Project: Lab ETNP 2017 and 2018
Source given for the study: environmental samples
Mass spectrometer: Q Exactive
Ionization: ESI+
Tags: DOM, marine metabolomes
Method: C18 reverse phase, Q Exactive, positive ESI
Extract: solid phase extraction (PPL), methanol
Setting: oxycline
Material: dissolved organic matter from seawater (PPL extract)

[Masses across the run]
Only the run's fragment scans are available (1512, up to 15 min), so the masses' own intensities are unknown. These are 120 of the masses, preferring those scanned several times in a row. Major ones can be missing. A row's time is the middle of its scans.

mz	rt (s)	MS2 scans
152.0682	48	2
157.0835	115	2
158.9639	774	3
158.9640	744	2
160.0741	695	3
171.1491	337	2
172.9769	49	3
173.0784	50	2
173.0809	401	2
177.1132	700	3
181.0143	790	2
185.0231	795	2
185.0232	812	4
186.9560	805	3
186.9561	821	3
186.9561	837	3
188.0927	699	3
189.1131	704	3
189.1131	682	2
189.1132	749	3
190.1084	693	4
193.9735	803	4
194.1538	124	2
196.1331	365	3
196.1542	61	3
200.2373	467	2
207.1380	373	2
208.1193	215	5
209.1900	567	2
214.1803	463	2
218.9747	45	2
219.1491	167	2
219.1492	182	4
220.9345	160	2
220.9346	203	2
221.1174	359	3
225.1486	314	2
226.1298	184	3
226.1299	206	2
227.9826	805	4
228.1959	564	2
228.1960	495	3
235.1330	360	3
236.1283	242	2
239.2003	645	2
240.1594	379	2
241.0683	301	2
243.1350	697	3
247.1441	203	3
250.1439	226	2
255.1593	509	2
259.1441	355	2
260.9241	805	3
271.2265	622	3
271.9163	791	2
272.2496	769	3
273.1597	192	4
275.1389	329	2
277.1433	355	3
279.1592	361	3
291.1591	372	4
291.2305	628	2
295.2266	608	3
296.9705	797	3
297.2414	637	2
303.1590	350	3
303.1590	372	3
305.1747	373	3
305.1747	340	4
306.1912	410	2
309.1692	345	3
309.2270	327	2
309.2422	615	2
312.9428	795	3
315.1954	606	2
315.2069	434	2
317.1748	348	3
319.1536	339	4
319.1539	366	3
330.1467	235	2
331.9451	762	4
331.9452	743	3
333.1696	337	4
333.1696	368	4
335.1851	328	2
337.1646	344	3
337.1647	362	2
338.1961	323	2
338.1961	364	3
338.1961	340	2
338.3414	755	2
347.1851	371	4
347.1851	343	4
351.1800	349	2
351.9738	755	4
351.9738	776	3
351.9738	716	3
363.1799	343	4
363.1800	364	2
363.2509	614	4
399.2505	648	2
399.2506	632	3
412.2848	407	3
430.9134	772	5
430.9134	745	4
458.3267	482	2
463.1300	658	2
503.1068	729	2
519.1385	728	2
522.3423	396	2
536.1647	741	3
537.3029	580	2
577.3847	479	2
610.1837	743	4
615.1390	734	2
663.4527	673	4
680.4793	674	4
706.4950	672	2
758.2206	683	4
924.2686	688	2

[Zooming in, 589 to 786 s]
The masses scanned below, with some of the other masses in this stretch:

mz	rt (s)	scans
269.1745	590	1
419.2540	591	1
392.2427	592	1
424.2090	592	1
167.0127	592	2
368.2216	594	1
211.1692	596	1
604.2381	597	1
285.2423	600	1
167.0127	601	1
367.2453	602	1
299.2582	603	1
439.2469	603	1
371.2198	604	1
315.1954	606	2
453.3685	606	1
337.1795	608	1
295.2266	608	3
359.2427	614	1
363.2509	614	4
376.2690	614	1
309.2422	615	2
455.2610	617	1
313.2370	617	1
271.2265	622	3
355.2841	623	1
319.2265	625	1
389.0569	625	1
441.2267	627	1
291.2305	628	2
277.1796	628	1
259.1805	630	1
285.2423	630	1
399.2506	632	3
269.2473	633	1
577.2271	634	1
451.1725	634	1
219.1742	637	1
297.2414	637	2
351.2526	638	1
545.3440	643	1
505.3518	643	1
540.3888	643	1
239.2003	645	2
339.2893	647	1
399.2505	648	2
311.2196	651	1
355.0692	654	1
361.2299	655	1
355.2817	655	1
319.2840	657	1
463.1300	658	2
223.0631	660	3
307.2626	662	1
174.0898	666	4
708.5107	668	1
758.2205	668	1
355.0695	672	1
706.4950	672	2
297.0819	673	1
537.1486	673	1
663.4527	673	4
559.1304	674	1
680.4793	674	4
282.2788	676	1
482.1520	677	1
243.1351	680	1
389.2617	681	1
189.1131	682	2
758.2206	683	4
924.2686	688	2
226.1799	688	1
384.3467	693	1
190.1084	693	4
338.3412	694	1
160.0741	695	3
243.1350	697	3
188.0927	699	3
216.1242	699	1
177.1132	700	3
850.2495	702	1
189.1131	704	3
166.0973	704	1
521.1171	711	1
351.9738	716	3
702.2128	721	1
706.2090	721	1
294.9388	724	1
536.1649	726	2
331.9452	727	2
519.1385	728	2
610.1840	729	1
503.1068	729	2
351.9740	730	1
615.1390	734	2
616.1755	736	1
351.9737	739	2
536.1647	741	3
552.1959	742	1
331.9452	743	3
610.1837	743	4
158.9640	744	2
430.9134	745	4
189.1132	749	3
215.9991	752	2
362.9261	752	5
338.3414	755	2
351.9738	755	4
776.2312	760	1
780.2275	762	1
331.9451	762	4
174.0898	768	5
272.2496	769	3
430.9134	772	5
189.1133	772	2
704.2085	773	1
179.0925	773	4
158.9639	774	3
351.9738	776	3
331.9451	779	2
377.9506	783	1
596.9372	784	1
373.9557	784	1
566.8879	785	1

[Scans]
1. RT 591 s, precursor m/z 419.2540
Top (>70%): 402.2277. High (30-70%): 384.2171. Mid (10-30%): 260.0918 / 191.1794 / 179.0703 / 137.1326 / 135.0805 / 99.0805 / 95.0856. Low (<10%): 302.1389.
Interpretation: The ion is C23H35N2O5+.
Peak assignments:
  402.2277 = C23H32NO5+ (loss of NH3)
  384.2171 = C23H30NO4+ (loss of H2O + NH3)
  302.1389 = C17H20NO4+
  260.0918 = C14H14NO4+
  191.1794 = C14H23+
  179.0703 = C10H11O3+
  137.1326 = C10H17+
  135.0805 = C9H11O+
  99.0805 = C6H11O+
  95.0856 = C7H11+

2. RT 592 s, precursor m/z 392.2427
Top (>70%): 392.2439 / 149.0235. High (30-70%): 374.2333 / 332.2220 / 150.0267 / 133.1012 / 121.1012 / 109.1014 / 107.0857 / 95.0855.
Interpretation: The ion is C22H34NO5+.
Peak assignments:
  392.2439 = C22H34NO5+ (precursor)
  374.2333 = C22H32NO4+ (loss of H2O)
  332.2220 = C20H30NO3+ (loss of C2H4O2)
  149.0235 = C8H5O3+
  133.1012 = C10H13+
  121.1012 = C9H13+
  109.1014 = C8H13+
  107.0857 = C8H11+
  95.0855 = C7H11+

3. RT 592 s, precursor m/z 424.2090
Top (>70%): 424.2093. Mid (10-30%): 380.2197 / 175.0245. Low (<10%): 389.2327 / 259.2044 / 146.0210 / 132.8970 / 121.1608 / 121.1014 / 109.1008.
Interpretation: Ion formula probably C23H31NNaO5+.
Peak assignments:
  424.2093 = C23H31NNaO5+ (precursor)
  380.2197 = C22H31NNaO3+ (loss of CO2)
  175.0245 = C7H6NNaO3+•
  146.0210 = C6H5NNaO2+
  121.1014 = C9H13+
  109.1008 = C8H13+

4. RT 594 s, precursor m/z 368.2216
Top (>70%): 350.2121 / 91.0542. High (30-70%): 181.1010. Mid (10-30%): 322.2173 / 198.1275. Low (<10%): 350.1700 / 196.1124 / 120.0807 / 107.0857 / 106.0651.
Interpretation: The ion is C23H30NO3+.
Peak assignments:
  350.2121 = C23H28NO2+ (loss of H2O)
  322.2173 = C22H28NO+ (loss of CH2O2)
  198.1275 = C14H16N+
  196.1124 = C14H14N+
  181.1010 = C14H13+
  120.0807 = C8H10N+
  107.0857 = C8H11+
  106.0651 = C7H8N+
  91.0542 = C7H7+

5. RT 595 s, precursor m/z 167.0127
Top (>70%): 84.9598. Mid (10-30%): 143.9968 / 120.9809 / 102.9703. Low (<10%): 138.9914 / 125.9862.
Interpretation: Likely inorganic or metal-containing ion.

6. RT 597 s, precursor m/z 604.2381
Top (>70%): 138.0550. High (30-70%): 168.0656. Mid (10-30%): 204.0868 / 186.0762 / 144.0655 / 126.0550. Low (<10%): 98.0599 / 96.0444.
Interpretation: The ion is C30H38NO12+.
Peak assignments:
  204.0868 = C8H14NO5+
  186.0762 = C8H12NO4+
  168.0656 = C8H10NO3+
  144.0655 = C6H10NO3+
  138.0550 = C7H8NO2+
  126.0550 = C6H8NO2+
  98.0599 = C5H8NO+
  96.0444 = C5H6NO+

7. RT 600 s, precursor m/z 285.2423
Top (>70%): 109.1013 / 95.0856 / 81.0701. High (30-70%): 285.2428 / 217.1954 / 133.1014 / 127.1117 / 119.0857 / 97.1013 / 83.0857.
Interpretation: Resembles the [M+H]+ spectrum of Nephrosteranic acid (CCCCCCCCCCCC1OC(=O)C(C)C1C(=O)O, m/z 299.2217); the precursor differs by +H2 -O. So [M+H]+ of C17H32O3. The formula is firmer than the structure.
Peak assignments:
  285.2428 = C17H33O3+ (precursor)
  217.1954 = C16H25+
  133.1014 = C10H13+
  119.0857 = C9H11+
  109.1013 = C8H13+
  97.1013 = C7H13+
  95.0856 = C7H11+
  83.0857 = C6H11+
  81.0701 = C6H9+

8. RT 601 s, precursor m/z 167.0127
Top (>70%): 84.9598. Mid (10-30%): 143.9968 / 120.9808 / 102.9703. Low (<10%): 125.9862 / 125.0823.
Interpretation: Likely inorganic or metal-containing ion.

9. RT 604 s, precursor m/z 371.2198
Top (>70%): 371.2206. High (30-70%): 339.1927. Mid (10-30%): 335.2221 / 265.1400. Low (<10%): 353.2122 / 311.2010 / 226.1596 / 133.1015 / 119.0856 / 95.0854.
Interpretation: Ion C21H32NaO4+, likely [M+Na]+ of C21H32O4; structure open.
Peak assignments:
  371.2206 = C21H32NaO4+ (precursor)
  339.1927 = C20H28NaO3+ (loss of CH4O)
  335.2221 = C20H31O4+ (loss of CHNa)
  311.2010 = C21H27O2+
  265.1400 = C13H22NaO4+
  133.1015 = C10H13+
  119.0856 = C9H11+
  95.0854 = C7H11+

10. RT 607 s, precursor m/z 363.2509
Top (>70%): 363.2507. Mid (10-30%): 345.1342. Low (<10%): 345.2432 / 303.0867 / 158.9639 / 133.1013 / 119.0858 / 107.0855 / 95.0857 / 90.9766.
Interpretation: Small ions: 133.1013 C10H13+, 119.0858 C9H11+, 107.0855 C8H11+, 95.0857 C7H11+.

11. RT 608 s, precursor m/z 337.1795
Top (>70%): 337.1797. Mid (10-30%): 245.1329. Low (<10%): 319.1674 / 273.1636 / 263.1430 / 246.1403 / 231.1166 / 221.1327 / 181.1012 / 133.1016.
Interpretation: The ion is C22H25O3+.
Peak assignments:
  337.1797 = C22H25O3+ (precursor)
  273.1636 = C21H21+ (loss of CH2O2 + H2O)
  263.1430 = C19H19O+ (loss of C3H6O2)
  246.1403 = C19H18+•
  245.1329 = C19H17+ (loss of C3H8O3)
  231.1166 = C18H15+
  221.1327 = C17H17+
  181.1012 = C14H13+
  133.1016 = C10H13+

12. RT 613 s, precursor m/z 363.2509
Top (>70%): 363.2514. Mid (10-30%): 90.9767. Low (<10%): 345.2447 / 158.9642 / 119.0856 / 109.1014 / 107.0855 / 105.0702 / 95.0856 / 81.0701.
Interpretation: Ion formula probably C22H35O4+.
Peak assignments:
  363.2514 = C22H35O4+ (precursor)
  119.0856 = C9H11+
  109.1014 = C8H13+
  107.0855 = C8H11+
  105.0702 = C8H9+
  95.0856 = C7H11+
  81.0701 = C6H9+

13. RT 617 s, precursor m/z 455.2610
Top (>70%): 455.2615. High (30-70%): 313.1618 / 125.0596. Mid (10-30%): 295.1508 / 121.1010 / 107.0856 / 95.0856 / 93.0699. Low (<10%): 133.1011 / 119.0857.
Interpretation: Ion C22H40NaO8+, likely [M+Na]+ of C22H40O8; structure open.
Peak assignments:
  455.2615 = C22H40NaO8+ (precursor)
  313.1618 = C14H26NaO6+
  295.1508 = C14H24NaO5+
  133.1011 = C10H13+
  125.0596 = C7H9O2+
  121.1010 = C9H13+
  119.0857 = C9H11+
  107.0856 = C8H11+
  95.0856 = C7H11+
  93.0699 = C7H9+

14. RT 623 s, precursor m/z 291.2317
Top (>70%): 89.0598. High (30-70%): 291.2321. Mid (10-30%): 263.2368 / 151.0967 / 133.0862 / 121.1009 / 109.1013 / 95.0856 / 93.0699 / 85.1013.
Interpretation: The ion is C19H31O2+.
Peak assignments:
  291.2321 = C19H31O2+ (precursor)
  263.2368 = C18H31O+ (loss of CO)
  121.1009 = C9H13+
  109.1013 = C8H13+
  95.0856 = C7H11+
  93.0699 = C7H9+
  85.1013 = C6H13+

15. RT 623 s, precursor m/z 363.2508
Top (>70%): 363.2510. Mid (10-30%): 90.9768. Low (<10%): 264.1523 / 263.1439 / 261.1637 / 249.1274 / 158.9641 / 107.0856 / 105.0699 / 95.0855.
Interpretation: Ion formula probably C22H35O4+. A better scan would help confirm this.

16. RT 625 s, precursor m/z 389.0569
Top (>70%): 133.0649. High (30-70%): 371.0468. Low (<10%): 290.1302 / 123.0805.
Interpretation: Candidate ion formulas, none certain: C11H17O15+ 0.51; C12H13N4O11+ 0.39. Neutral losses: H2O to 371.0468.

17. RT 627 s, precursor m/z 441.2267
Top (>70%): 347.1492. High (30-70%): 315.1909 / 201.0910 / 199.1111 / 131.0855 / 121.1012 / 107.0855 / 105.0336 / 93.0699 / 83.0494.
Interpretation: Ion formula probably C26H33O6+.
Peak assignments:
  347.1492 = C19H23O6+ (loss of C7H10)
  201.0910 = C13H13O2+
  199.1111 = C14H15O+
  131.0855 = C10H11+
  121.1012 = C9H13+
  107.0855 = C8H11+
  105.0336 = C7H5O+
  93.0699 = C7H9+
  83.0494 = C5H7O+

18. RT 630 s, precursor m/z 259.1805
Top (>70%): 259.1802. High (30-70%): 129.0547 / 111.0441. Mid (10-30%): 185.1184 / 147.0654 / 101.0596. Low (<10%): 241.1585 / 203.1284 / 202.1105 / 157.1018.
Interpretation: The ion is C16H23N2O+. A better scan would help confirm this.

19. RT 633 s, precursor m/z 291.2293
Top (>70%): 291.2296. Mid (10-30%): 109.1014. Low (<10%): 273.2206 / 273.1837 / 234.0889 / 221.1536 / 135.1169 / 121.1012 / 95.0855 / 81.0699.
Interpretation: A weak lead: FA 17:1, C17H32O2, [M+Na]+.
Peak assignments:
  291.2296 = C17H32NaO2+ (precursor)
  135.1169 = C10H15+
  121.1012 = C9H13+
  109.1014 = C8H13+
  95.0855 = C7H11+
  81.0699 = C6H9+

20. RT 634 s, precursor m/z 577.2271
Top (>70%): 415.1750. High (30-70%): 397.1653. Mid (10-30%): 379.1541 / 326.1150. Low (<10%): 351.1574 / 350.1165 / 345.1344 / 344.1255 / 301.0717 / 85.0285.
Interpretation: Ion formula probably C29H37O12+.
Peak assignments:
  415.1750 = C23H27O7+
  397.1653 = C23H25O6+
  379.1541 = C23H23O5+
  351.1574 = C22H23O4+
  326.1150 = C19H18O5+•
  301.0717 = C16H13O6+
  85.0285 = C4H5O2+

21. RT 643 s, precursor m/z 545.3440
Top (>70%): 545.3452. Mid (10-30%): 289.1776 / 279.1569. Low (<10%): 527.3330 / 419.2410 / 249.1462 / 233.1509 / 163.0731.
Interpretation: Ion C30H50NaO7+, likely [M+Na]+ of C30H50O7; structure open.
Peak assignments:
  545.3452 = C30H50NaO7+ (precursor)
  289.1776 = C16H26NaO3+
  279.1569 = C14H24NaO4+
  233.1509 = C13H22NaO2+
  163.0731 = C8H12NaO2+

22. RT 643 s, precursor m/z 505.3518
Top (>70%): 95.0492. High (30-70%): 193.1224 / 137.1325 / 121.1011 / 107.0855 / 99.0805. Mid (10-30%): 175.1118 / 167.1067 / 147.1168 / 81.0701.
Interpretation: The ion is C30H49O6+.
Peak assignments:
  193.1224 = C12H17O2+
  175.1118 = C12H15O+
  167.1067 = C10H15O2+
  147.1168 = C11H15+
  137.1325 = C10H17+
  121.1011 = C9H13+
  107.0855 = C8H11+
  99.0805 = C6H11O+
  95.0492 = C6H7O+
  81.0701 = C6H9+

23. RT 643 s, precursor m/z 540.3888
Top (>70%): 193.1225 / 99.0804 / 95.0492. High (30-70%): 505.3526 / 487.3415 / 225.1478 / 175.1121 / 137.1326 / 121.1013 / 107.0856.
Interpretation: Appears at about the same time as scan 21, and the two masses fit one molecule, C30H50O7, as [M+Na]+ there and [M+NH4]+ here. That would make the ion C30H54NO7+.
Peak assignments:
  505.3526 = C30H49O6+ (loss of H2O + NH3)
  487.3415 = C30H47O5+ (loss of 2 H2O + NH3)
  225.1478 = C13H21O3+
  193.1225 = C12H17O2+
  175.1121 = C12H15O+
  137.1326 = C10H17+
  121.1013 = C9H13+
  107.0856 = C8H11+
  99.0804 = C6H11O+
  95.0492 = C6H7O+

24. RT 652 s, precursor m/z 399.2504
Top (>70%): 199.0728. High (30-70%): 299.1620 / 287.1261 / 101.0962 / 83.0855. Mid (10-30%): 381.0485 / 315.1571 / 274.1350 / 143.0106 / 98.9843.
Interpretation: [M+H]+ of C18H39O7P, probably Tri(butoxyethyl)phosphate, CCCCOCCOP(=O)(OCCOCCCC)OCCOCCCC. Likely class: Organic phosphoric acids and derivatives.
Peak assignments:
  315.1571 = C12H28O7P+ (loss of C6H12)
  299.1620 = C12H28O6P+ (piece *OP(=O)(OCCOCCCC)OCCOCCCC)
  287.1261 = C10H24O7P+
  199.0728 = C6H16O5P+
  143.0106 = C2H8O5P+
  101.0962 = C6H13O+ (piece *CCOCCCC)
  98.9843 = H4O4P+
  83.0855 = C6H11+
Ranked candidates for C18H39O7P [M+H]+:
  0.90 Tri(butoxyethyl)phosphate, CCCCOCCOP(=O)(OCCOCCCC)OCCOCCCC
  0.10 other

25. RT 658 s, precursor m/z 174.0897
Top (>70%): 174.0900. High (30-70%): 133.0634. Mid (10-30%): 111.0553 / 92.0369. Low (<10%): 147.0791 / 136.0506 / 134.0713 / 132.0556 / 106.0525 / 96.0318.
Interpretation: Neutral losses: HCN to 147.0791. Small ions: 132.0556 C7H6N3+.

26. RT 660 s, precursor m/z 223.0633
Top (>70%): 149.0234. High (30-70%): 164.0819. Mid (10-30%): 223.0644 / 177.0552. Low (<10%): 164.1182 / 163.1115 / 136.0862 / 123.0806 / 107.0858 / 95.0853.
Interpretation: Small ions: 136.0862 C7H10N3+, 107.0858 C8H11+, 95.0853 C7H11+.

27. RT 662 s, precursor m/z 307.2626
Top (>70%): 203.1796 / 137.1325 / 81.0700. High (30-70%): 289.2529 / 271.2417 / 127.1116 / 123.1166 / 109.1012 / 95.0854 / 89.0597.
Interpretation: The ion is C20H35O2+.
Peak assignments:
  289.2529 = C20H33O+ (loss of H2O)
  271.2417 = C20H31+ (loss of 2 H2O)
  203.1796 = C15H23+
  137.1325 = C10H17+
  127.1116 = C8H15O+
  123.1166 = C9H15+
  109.1012 = C8H13+
  95.0854 = C7H11+
  81.0700 = C6H9+

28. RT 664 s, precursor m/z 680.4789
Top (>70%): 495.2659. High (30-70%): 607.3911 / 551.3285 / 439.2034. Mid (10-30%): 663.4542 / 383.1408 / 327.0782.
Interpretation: [M+NH4]+ of C42H63O4P, probably Tris(2,4-di-tert-butylphenyl)phosphate, CC(C)(C)c1ccc(OP(=O)(Oc2ccc(C(C)(C)C)cc2C(C)(C)C)Oc2ccc(C(C)(C)C)cc2C(C)(C)C)c(C(C)(C)C)c1. Likely class: Organic phosphoric acids and derivatives.
Peak assignments:
  663.4542 = C42H64O4P+ (loss of NH3)
  607.3911 = C38H56O4P+ (loss of C4H11N)
  551.3285 = C34H48O4P+
  495.2659 = C30H40O4P+
  439.2034 = C26H32O4P+
  383.1408 = C22H24O4P+
  327.0782 = C18H16O4P+
Ranked candidates for C42H63O4P [M+NH4]+:
  0.84 Tris(2,4-di-tert-butylphenyl)phosphate, CC(C)(C)c1ccc(OP(=O)(Oc2ccc(C(C)(C)C)cc2C(C)(C)C)Oc2ccc(C(C)(C)C)cc2C(C)(C)C)c(C(C)(C)C)c1
  0.16 other

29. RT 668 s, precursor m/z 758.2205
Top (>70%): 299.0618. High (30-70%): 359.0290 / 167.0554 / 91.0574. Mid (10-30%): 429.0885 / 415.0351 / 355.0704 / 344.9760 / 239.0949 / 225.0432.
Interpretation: Likely siloxane background ion.

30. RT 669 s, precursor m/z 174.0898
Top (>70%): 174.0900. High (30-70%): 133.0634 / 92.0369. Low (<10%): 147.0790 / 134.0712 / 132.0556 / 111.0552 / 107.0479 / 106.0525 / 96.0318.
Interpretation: Neutral losses: HCN to 147.0790. Small ions: 132.0556 C7H6N3+.

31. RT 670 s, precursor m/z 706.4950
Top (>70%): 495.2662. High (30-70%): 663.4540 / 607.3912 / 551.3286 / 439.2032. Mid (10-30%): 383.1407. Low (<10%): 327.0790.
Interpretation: Candidate ion formulas, none certain: C44H69NO4P+ 0.10.

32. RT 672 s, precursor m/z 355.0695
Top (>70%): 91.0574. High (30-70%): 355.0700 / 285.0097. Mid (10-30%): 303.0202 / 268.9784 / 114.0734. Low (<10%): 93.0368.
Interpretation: Likely siloxane background ion.

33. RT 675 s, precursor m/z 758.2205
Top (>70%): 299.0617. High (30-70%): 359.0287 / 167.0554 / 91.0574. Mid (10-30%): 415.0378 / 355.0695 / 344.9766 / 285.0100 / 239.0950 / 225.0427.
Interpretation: Likely siloxane background ion.

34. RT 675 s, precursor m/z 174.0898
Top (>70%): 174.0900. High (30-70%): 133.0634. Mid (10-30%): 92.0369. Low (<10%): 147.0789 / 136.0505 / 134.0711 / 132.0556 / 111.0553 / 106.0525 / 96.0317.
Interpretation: Small ions: 132.0556 C7H6N3+.

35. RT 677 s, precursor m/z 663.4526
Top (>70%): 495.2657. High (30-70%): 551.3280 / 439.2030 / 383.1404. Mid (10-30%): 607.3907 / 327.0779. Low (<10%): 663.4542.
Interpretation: This mass peaks at the same time as that of scan 28, and together they fit one molecule, C42H63O4P, as [M+NH4]+ there and [M+H]+ here. Putatively Tris(2,4-di-tert-butylphenyl)phosphate (C42H63O4P, [M+H]+): CC(C)(C)c1ccc(OP(=O)(Oc2ccc(C(C)(C)C)cc2C(C)(C)C)Oc2ccc(C(C)(C)C)cc2C(C)(C)C)c(C(C)(C)C)c1.
Peak assignments:
  663.4542 = C42H64O4P+ (precursor)
  607.3907 = C38H56O4P+ (loss of C4H8)
  551.3280 = C34H48O4P+
  495.2657 = C30H40O4P+
  439.2030 = C26H32O4P+
  383.1404 = C22H24O4P+

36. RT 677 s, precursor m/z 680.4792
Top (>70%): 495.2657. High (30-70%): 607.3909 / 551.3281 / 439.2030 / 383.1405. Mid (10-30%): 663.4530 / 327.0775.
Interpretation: [M+NH4]+ of C42H63O4P, probably Tris(2,4-di-tert-butylphenyl)phosphate, CC(C)(C)c1ccc(OP(=O)(Oc2ccc(C(C)(C)C)cc2C(C)(C)C)Oc2ccc(C(C)(C)C)cc2C(C)(C)C)c(C(C)(C)C)c1. Likely class: Organic phosphoric acids and derivatives.
Peak assignments:
  663.4530 = C42H64O4P+ (loss of NH3)
  607.3909 = C38H56O4P+ (loss of C4H11N)
  551.3281 = C34H48O4P+
  495.2657 = C30H40O4P+
  439.2030 = C26H32O4P+
  383.1405 = C22H24O4P+
  327.0775 = C18H16O4P+
Ranked candidates for C42H63O4P [M+NH4]+:
  0.84 Tris(2,4-di-tert-butylphenyl)phosphate, CC(C)(C)c1ccc(OP(=O)(Oc2ccc(C(C)(C)C)cc2C(C)(C)C)Oc2ccc(C(C)(C)C)cc2C(C)(C)C)c(C(C)(C)C)c1
  0.16 other

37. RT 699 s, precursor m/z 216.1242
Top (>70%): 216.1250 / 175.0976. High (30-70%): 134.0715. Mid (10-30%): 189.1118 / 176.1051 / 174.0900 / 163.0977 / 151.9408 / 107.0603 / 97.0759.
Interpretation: The ion is C11H14N5+.
Peak assignments:
  216.1250 = C11H14N5+ (precursor)
  176.1051 = C9H12N4+•
  175.0976 = C9H11N4+ (loss of C2H3N)
  174.0900 = C9H10N4+•
  163.0977 = C8H11N4+ (loss of C3H3N)
  134.0715 = C7H8N3+ (loss of C4H6N2)
  107.0603 = C6H7N2+
  97.0759 = C5H9N2+

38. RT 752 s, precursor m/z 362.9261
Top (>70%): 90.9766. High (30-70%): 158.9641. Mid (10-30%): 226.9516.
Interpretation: Likely salt cluster ion.

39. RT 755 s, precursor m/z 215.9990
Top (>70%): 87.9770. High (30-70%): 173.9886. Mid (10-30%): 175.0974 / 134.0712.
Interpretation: Neutral losses: C2H2O to 173.9886.

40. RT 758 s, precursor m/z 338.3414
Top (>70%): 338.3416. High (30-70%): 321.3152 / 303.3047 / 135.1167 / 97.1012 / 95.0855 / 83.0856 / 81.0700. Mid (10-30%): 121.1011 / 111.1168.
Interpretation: Ion C22H44NO+, likely [M+H]+ of C22H43NO; structure open.
Peak assignments:
  338.3416 = C22H44NO+ (precursor)
  321.3152 = C22H41O+ (loss of NH3)
  303.3047 = C22H39+ (loss of H2O + NH3)
  135.1167 = C10H15+
  121.1011 = C9H13+
  111.1168 = C8H15+
  97.1012 = C7H13+
  95.0855 = C7H11+
  83.0856 = C6H11+
  81.0700 = C6H9+

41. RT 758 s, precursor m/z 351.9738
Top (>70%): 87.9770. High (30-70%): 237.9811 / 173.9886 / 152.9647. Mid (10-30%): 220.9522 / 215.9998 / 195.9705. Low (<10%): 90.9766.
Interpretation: Likely inorganic or metal-containing ion.

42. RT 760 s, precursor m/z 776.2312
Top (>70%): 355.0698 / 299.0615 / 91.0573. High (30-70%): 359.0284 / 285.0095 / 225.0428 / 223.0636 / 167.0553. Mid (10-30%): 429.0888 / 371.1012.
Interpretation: Likely siloxane background ion.

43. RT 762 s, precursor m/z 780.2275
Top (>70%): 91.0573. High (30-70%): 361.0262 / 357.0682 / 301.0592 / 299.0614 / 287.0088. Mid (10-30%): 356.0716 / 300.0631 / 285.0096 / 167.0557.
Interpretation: Likely siloxane background ion. A better scan would help confirm this.

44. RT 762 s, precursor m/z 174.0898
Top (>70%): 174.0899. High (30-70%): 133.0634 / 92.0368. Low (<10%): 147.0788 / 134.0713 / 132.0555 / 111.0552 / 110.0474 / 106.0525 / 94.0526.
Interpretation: Small ions: 132.0555 C7H6N3+.

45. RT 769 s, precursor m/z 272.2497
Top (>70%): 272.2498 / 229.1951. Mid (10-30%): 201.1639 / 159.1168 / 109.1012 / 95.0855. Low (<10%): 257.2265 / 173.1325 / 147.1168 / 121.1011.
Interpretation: No annotation.

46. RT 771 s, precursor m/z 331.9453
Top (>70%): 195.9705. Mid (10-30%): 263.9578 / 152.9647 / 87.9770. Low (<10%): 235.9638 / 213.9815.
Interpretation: Likely inorganic or metal-containing ion.

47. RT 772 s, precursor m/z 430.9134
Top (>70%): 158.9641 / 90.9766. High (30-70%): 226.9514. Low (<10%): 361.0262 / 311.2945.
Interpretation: Likely salt cluster ion.

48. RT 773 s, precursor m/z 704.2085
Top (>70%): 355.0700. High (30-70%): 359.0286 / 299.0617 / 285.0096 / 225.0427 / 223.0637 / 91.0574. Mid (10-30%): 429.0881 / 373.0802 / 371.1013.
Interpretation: Likely siloxane background ion.

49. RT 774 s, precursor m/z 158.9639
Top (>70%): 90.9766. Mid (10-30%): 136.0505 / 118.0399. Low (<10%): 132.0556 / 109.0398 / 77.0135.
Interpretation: Unassigned.

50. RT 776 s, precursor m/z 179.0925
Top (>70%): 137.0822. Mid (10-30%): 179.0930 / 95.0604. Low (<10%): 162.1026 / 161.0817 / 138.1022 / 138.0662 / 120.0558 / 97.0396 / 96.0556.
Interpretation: Ion C8H11N4O+, likely [M+H]+ of C8H10N4O; structure open.
Peak assignments:
  179.0930 = C8H11N4O+ (precursor)
  161.0817 = C8H9N4+ (loss of H2O)
  138.0662 = C6H8N3O+ (loss of C2H3N)
  137.0822 = C6H9N4+ (loss of C2H2O)
  120.0558 = C6H6N3+ (loss of C2H5NO)
  97.0396 = C4H5N2O+ (loss of C4H6N2)
  96.0556 = C4H6N3+ (loss of C4H5NO)
  95.0604 = C5H7N2+ (loss of C3H4N2O)

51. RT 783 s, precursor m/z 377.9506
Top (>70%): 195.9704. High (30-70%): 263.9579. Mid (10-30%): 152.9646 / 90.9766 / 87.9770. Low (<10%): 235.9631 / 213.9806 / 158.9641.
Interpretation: Likely inorganic or metal-containing ion.

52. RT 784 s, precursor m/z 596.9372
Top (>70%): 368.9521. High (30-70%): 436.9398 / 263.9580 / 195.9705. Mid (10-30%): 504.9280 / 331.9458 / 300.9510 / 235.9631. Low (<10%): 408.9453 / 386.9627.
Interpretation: Likely inorganic or metal-containing ion.

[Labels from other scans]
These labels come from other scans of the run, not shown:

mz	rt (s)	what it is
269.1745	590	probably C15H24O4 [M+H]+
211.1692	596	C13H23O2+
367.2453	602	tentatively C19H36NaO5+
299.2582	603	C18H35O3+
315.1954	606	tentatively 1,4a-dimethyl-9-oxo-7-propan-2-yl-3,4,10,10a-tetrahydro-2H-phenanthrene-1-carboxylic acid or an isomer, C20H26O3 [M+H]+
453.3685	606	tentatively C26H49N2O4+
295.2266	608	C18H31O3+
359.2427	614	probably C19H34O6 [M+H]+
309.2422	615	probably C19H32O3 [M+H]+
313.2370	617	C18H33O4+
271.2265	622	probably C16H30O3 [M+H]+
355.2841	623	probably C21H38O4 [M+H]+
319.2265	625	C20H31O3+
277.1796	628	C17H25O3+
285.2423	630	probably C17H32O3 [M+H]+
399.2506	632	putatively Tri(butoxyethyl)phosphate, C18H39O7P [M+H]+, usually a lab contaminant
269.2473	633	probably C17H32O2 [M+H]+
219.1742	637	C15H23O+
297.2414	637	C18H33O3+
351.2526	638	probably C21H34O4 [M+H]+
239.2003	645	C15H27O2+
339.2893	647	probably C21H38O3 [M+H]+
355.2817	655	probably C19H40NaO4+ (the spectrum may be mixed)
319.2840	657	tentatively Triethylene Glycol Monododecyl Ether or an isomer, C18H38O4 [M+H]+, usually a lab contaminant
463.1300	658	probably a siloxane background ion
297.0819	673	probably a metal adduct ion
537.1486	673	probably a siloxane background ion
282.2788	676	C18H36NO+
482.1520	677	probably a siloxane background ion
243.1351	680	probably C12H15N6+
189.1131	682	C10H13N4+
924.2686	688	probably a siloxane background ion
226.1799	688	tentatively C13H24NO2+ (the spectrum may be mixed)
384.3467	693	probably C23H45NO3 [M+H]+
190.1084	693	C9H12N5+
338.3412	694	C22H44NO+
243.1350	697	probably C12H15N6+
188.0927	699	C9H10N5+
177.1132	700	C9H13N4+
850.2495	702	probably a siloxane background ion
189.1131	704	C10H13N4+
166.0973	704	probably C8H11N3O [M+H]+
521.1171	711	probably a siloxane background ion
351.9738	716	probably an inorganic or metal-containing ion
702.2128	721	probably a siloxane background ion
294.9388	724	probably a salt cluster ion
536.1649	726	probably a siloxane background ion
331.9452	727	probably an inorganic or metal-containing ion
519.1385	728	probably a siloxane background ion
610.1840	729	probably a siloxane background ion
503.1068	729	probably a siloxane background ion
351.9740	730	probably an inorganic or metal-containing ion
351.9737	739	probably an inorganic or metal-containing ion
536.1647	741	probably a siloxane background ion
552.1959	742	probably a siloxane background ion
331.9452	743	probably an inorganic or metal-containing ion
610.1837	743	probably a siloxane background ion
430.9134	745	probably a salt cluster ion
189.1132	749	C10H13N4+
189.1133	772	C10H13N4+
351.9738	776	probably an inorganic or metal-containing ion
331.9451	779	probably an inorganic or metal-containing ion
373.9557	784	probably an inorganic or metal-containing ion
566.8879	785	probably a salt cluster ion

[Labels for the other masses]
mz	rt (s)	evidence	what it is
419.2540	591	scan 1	C23H35N2O5+
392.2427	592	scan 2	C22H34NO5+
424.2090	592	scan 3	tentatively C23H31NNaO5+
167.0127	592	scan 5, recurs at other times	probably an inorganic or metal-containing ion (perhaps background, or a peak's tail)
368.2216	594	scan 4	C23H30NO3+
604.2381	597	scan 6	C30H38NO12+
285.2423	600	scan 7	probably C17H32O3 [M+H]+
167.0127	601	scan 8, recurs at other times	probably an inorganic or metal-containing ion (perhaps background, or a peak's tail)
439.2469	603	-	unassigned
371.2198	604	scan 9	probably C21H32O4 [M+Na]+
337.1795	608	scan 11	C22H25O3+
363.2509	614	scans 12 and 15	tentatively C22H35O4+
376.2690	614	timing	probably [M+NH4]+ of the molecule that gives 359.2427 (C19H34O6)
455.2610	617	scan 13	probably C22H40O8 [M+Na]+
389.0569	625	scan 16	unassigned
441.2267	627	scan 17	tentatively C26H33O6+
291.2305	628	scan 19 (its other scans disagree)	tentatively FA 17:1, C17H32O2 [M+Na]+
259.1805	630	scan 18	probably C16H23N2O+
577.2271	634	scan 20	tentatively C29H37O12+
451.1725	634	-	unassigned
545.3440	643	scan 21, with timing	probably [M+Na]+ of the molecule that gives 540.3888 (C30H50O7)
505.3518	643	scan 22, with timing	probably [M+H-H2O]+ of the molecule that gives 540.3888 (C30H50O7)
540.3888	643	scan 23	probably C30H50O7 [M+NH4]+
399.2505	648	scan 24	likely Tri(butoxyethyl)phosphate, C18H39O7P [M+H]+, usually a lab contaminant
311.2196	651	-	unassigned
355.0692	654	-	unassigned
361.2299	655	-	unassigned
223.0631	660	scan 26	unassigned
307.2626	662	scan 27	C20H35O2+
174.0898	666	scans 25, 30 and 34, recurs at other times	unassigned (perhaps background, or a peak's tail)
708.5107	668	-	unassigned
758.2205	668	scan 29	probably a siloxane background ion
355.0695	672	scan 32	probably a siloxane background ion
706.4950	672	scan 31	unassigned
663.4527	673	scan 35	putatively Tris(2,4-di-tert-butylphenyl)phosphate, C42H63O4P [M+H]+, usually a lab contaminant
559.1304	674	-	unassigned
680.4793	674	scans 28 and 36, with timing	probably [M+NH4]+ of the molecule that gives 663.4527 (putatively Tris(2,4-di-tert-butylphenyl)phosphate), usually a lab contaminant
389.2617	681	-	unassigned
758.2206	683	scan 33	probably a siloxane background ion
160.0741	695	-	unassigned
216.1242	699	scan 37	C11H14N5+
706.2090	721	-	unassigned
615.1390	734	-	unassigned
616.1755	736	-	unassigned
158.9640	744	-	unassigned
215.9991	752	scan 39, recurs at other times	unassigned (perhaps background, or a peak's tail)
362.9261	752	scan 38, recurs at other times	probably a salt cluster ion (perhaps background, or a peak's tail)
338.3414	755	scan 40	probably C22H43NO [M+H]+
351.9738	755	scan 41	probably an inorganic or metal-containing ion
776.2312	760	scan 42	probably a siloxane background ion
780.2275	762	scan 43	probably a siloxane background ion
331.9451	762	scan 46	probably an inorganic or metal-containing ion
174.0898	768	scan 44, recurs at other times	unassigned (perhaps background, or a peak's tail)
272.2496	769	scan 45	unassigned
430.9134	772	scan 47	probably a salt cluster ion
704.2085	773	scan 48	probably a siloxane background ion
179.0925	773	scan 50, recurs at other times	probably C8H10N4O [M+H]+ (perhaps background, or a peak's tail)
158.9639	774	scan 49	unassigned
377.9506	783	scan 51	probably an inorganic or metal-containing ion
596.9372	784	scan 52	probably an inorganic or metal-containing ion

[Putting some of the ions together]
- At 614 s, 2 masses probably come from one molecule, C19H34O6: 359.2427 [M+H]+ and 376.2690 [M+NH4]+.
- At 643 s, 3 masses probably come from one molecule, C30H50O7: 540.3888 [M+NH4]+, 545.3440 [M+Na]+ and 505.3518 [M+H-H2O]+.
- At 673 s, 2 masses probably come from one molecule, putatively Tris(2,4-di-tert-butylphenyl)phosphate (C42H63O4P), usually a lab contaminant: 663.4527 [M+H]+ and 680.4793 [M+NH4]+.